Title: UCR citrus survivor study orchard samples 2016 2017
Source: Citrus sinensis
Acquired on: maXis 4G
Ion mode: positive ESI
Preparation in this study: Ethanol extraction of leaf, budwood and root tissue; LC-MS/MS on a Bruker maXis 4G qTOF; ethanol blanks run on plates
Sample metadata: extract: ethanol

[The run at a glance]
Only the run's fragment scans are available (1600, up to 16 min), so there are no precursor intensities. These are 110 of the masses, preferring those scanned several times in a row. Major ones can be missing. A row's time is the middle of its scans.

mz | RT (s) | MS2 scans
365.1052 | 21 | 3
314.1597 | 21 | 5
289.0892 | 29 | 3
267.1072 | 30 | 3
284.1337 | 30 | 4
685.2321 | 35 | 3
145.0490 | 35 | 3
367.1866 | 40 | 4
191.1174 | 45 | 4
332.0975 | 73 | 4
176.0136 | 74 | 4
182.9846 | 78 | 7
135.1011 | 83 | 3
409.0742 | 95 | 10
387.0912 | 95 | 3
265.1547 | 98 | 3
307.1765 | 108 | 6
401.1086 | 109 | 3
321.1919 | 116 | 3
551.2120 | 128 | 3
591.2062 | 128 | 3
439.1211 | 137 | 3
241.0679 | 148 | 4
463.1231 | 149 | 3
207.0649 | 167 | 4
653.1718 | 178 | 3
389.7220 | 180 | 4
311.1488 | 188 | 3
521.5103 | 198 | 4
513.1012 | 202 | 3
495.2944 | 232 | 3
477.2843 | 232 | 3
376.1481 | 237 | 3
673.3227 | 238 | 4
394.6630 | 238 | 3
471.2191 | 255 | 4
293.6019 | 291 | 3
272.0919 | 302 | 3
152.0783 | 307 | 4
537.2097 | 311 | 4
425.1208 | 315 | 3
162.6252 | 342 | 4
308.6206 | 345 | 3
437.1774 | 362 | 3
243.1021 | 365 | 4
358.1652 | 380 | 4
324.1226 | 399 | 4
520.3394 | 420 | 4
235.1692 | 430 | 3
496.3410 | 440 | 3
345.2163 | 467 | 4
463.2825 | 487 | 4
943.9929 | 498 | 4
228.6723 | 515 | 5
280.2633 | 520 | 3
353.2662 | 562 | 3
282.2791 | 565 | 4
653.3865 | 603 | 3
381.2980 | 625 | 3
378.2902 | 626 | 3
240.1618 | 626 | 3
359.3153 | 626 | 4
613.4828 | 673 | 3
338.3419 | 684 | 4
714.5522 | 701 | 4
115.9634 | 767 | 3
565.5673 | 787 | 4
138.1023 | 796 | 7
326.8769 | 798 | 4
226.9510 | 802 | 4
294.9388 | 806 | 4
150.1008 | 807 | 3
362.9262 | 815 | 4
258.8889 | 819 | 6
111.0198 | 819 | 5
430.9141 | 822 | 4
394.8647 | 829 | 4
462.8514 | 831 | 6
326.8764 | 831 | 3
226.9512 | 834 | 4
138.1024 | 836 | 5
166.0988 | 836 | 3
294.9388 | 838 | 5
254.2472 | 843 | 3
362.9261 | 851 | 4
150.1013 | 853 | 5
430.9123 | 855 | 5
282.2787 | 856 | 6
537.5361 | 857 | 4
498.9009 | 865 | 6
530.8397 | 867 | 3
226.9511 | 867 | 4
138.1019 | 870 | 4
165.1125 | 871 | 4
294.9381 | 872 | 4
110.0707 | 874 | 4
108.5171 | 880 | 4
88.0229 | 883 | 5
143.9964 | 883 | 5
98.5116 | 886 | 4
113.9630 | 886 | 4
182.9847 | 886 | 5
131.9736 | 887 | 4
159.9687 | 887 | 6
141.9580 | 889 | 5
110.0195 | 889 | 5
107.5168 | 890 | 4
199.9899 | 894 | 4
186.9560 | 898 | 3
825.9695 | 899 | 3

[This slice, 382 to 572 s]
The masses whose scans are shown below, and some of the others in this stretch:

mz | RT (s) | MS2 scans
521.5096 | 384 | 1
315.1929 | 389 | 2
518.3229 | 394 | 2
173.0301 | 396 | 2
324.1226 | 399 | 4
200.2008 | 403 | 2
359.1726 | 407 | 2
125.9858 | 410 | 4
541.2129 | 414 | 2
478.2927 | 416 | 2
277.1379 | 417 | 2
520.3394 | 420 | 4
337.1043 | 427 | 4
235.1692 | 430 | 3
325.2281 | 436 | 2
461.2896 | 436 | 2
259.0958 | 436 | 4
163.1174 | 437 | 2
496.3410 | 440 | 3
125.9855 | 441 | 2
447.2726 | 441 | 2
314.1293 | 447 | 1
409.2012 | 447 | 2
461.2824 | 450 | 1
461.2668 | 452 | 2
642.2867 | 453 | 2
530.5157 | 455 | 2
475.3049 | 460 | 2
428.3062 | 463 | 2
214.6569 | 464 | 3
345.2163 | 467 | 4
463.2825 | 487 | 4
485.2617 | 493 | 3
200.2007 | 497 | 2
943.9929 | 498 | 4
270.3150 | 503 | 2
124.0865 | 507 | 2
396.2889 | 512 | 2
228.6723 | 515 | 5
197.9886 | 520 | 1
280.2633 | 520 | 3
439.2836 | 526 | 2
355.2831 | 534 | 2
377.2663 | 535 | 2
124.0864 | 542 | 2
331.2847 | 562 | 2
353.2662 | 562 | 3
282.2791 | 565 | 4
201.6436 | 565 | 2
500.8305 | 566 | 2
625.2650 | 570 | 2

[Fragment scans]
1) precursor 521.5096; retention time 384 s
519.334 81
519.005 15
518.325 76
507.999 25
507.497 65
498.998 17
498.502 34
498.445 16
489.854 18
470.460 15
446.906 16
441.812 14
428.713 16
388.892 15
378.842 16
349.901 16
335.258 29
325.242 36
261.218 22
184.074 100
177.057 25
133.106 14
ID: Not annotated.

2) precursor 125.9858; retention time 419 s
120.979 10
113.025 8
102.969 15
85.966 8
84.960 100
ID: Probably not a sample metabolite as such: calcium adduct ion, CaC3H4NO2+. (p = 0.89)

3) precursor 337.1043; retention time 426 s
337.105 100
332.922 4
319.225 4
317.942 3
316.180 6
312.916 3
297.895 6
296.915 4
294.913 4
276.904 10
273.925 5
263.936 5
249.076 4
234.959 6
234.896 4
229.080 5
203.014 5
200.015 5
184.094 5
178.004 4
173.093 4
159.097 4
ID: Ion formula probably C18H18NaO5+. This ion alone may not settle the call.

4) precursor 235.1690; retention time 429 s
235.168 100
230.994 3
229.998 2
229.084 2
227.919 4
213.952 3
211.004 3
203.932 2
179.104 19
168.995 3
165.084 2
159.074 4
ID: Composition C15H23O2+; not identified further. A better scan would help confirm this.

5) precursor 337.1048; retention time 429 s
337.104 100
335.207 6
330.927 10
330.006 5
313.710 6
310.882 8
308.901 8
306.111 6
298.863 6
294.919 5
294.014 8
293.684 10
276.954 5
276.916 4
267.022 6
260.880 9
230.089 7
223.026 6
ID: Ion formula probably C18H18NaO5+. This ion alone may not settle the call.

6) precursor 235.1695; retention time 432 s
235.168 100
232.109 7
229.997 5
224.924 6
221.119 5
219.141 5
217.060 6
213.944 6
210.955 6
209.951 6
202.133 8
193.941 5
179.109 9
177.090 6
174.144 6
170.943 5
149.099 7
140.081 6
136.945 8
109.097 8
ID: Composition C15H23O2+; not identified further. A better scan would help confirm this.

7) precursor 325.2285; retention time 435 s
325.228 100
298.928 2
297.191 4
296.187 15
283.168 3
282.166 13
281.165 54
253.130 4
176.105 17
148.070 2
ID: Ion formula probably C21H29N2O+. A better scan would help confirm this. (p = 0.84)

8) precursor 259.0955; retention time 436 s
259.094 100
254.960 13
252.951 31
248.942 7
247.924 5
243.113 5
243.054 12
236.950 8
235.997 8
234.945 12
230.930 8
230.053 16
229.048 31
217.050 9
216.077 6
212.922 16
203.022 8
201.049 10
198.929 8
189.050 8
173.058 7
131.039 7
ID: Peaks explained: 229.048 C13H9O4+, 217.050 C12H9O4+. Ion formula probably C15H15O4+.

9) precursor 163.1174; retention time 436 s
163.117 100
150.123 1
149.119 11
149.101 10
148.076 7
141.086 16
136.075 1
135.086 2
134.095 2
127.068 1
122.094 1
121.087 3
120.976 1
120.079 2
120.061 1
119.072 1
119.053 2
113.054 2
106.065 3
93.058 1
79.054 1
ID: Precursor loses C2H4 to 135.086.

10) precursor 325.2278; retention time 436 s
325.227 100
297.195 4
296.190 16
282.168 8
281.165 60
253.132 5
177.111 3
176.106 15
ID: Fragment formulas: 281.165 C18H21N2O+, 253.132 C16H17N2O+, 176.106 C11H14NO+. Composition C21H29N2O+; not identified further. (p = 1.00)

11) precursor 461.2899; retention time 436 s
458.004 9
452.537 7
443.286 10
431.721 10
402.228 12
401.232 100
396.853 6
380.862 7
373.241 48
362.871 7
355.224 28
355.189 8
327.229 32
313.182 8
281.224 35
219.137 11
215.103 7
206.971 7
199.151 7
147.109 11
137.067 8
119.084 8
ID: Precursor loses C6H12O6 to 281.224. Fragment formulas: 401.232 C24H33O5+, 281.224 C21H29+. Ion formula probably C27H41O6+. (p = 0.59)

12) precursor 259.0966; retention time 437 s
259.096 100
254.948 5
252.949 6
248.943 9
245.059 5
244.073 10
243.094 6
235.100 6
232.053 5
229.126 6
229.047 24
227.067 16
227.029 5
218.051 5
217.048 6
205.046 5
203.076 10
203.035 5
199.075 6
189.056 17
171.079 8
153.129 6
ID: Precursor loses C3H6 to 217.048, C4H8 to 203.035, C2H4O2 to 199.075. Assigned ions: 229.047 C13H9O4+, 217.048 C12H9O4+, 199.075 C13H11O2+, 171.079 C12H11O+. Composition C15H15O4+; not identified further.

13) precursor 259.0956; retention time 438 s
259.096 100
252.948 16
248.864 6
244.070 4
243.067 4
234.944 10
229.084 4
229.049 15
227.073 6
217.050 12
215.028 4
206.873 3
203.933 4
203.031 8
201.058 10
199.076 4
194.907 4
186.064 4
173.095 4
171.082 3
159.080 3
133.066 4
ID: Precursor loses CH2O to 229.084, C4H8 to 203.031, C2H4O2 to 199.076, C3H2O3 to 173.095. Fragment formulas: 229.049 C13H9O4+, 217.050 C12H9O4+, 173.095 C12H13O+. Composition C15H15O4+; not identified further.

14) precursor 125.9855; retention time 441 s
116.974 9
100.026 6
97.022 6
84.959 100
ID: Probably not a sample metabolite as such: calcium adduct ion, CaC3H4NO2+. A better scan would help confirm this. (p = 0.88)

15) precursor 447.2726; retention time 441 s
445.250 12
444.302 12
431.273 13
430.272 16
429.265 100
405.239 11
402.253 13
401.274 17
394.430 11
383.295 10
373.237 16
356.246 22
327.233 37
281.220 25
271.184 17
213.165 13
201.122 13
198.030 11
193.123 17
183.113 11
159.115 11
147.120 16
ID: Precursor loses CH3NO to 402.253.

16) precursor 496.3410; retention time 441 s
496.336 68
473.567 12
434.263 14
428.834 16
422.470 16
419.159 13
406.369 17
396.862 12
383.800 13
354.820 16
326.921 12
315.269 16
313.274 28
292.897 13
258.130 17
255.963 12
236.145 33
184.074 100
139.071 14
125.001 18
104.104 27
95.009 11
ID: Assigned ions: 434.263 C21H41NO6P+, 315.269 C22H35O+, 313.274 C19H37O3+, 125.001 C2H6O4P+. Ion formula probably C24H51NO7P+.

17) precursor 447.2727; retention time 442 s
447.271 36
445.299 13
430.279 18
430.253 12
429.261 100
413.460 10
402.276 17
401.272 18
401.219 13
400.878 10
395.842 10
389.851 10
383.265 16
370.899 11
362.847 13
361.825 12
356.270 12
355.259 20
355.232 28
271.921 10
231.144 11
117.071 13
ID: Precursor loses H2O to 429.261. Ion formula probably C26H39O6+.

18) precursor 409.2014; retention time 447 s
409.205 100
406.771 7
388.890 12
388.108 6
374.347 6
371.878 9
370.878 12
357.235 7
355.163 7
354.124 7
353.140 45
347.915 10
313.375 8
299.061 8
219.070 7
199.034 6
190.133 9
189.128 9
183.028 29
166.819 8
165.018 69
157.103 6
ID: Precursor loses C4H8 to 353.140. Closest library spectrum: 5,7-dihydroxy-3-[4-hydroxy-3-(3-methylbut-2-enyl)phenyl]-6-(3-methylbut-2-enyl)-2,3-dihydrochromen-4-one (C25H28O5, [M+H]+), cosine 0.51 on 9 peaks; too weak to name it.

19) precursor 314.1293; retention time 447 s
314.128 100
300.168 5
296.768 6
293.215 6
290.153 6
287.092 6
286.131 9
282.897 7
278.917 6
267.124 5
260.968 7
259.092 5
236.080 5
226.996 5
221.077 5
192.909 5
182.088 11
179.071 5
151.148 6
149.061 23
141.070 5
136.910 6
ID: Precursor loses C6H6 to 236.080, C5H8O4 to 182.088. By mass alone: 151.148 C11H19+, 141.070 C11H9+.

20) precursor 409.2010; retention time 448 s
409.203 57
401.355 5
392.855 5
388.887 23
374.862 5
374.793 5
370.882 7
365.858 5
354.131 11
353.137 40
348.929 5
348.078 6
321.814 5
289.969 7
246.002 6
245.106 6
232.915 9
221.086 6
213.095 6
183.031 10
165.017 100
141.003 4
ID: Fragment formulas: 353.137 C21H21O5+, 165.017 C8H5O4+. Likely formula C25H28O5 ([M+H]+, ion C25H29O5+). (p = 0.92).
Possible structures for C25H28O5 [M+H]+ (probability):
- Euchrestaflavanone A, CC(C)=CCc1cc(C2CC(=O)c3c(O)cc(O)c(CC=C(C)C)c3O2)ccc1O: 0.29
- Sophoraflavanone a, CC(C)=CCCC(C)=CCc1c(O)cc(O)c2c1OC(c1ccc(O)cc1)CC2=O: 0.10
- something else: 0.61

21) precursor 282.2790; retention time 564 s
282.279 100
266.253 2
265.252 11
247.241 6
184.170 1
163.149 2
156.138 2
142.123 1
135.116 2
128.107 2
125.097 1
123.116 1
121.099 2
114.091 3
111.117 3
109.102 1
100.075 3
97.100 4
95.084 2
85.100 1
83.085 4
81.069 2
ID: Fragment formulas: 265.252 C18H33O+, 247.241 C18H31+, 114.091 C6H12NO+, 111.117 C8H15+, 97.100 C7H13+, 83.085 C6H11+. Composition C18H36NO+; not identified further. (p = 0.99)

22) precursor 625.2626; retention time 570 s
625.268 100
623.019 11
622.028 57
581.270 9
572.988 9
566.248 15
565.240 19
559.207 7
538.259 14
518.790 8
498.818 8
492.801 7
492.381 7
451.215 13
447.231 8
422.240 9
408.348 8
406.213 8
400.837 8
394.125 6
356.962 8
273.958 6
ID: Precursor loses CO2 to 581.270, C2H4O2 to 565.240.

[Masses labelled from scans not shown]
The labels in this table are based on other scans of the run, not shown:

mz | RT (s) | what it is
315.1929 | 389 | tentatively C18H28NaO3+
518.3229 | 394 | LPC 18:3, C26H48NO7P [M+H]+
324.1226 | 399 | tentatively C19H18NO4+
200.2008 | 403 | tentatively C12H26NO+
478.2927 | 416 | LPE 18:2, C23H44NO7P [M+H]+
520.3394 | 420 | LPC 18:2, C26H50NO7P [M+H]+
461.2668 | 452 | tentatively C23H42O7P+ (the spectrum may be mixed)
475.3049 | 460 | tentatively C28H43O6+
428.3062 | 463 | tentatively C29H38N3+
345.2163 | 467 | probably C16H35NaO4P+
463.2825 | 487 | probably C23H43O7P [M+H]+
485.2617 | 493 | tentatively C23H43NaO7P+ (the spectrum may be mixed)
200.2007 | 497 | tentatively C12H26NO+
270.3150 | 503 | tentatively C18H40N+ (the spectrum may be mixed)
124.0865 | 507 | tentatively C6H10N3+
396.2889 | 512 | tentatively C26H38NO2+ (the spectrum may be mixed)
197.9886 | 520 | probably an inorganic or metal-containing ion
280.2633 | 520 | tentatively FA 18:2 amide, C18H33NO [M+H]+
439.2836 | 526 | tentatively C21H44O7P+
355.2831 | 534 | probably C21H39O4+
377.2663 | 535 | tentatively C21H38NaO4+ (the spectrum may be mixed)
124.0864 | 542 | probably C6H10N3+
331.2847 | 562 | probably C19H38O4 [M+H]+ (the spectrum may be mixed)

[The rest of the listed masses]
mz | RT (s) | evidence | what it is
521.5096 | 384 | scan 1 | unassigned
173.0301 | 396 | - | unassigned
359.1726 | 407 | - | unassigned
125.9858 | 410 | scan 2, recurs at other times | probably a calcium adduct ion (perhaps background, or a peak's tail)
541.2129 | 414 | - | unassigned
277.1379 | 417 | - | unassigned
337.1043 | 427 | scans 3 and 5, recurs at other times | tentatively C18H18NaO5+ (perhaps background, or a peak's tail)
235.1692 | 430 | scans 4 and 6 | probably C15H23O2+
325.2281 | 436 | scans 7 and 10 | tentatively C21H29N2O+
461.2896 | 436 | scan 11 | tentatively C27H41O6+
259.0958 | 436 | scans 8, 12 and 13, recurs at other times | tentatively C15H15O4+ (perhaps background, or a peak's tail)
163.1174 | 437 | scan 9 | unassigned
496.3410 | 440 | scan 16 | tentatively C24H51NO7P+
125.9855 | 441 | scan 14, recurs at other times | probably a calcium adduct ion (perhaps background, or a peak's tail)
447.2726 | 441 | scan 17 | tentatively C26H39O6+
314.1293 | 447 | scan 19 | unassigned
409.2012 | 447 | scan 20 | probably C25H28O5 [M+H]+
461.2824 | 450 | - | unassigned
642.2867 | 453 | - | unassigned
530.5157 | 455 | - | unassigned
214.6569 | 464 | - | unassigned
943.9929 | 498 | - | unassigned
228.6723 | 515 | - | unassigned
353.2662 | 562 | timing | probably [M+Na]+ of the molecule that gives 331.2847 (C19H38O4)
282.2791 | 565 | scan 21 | C18H36NO+
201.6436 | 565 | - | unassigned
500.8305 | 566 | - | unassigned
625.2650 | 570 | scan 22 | unassigned

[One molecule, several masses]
- At 562 s, 2 masses probably come from one molecule, C19H38O4: 331.2847 [M+H]+ and 353.2662 [M+Na]+.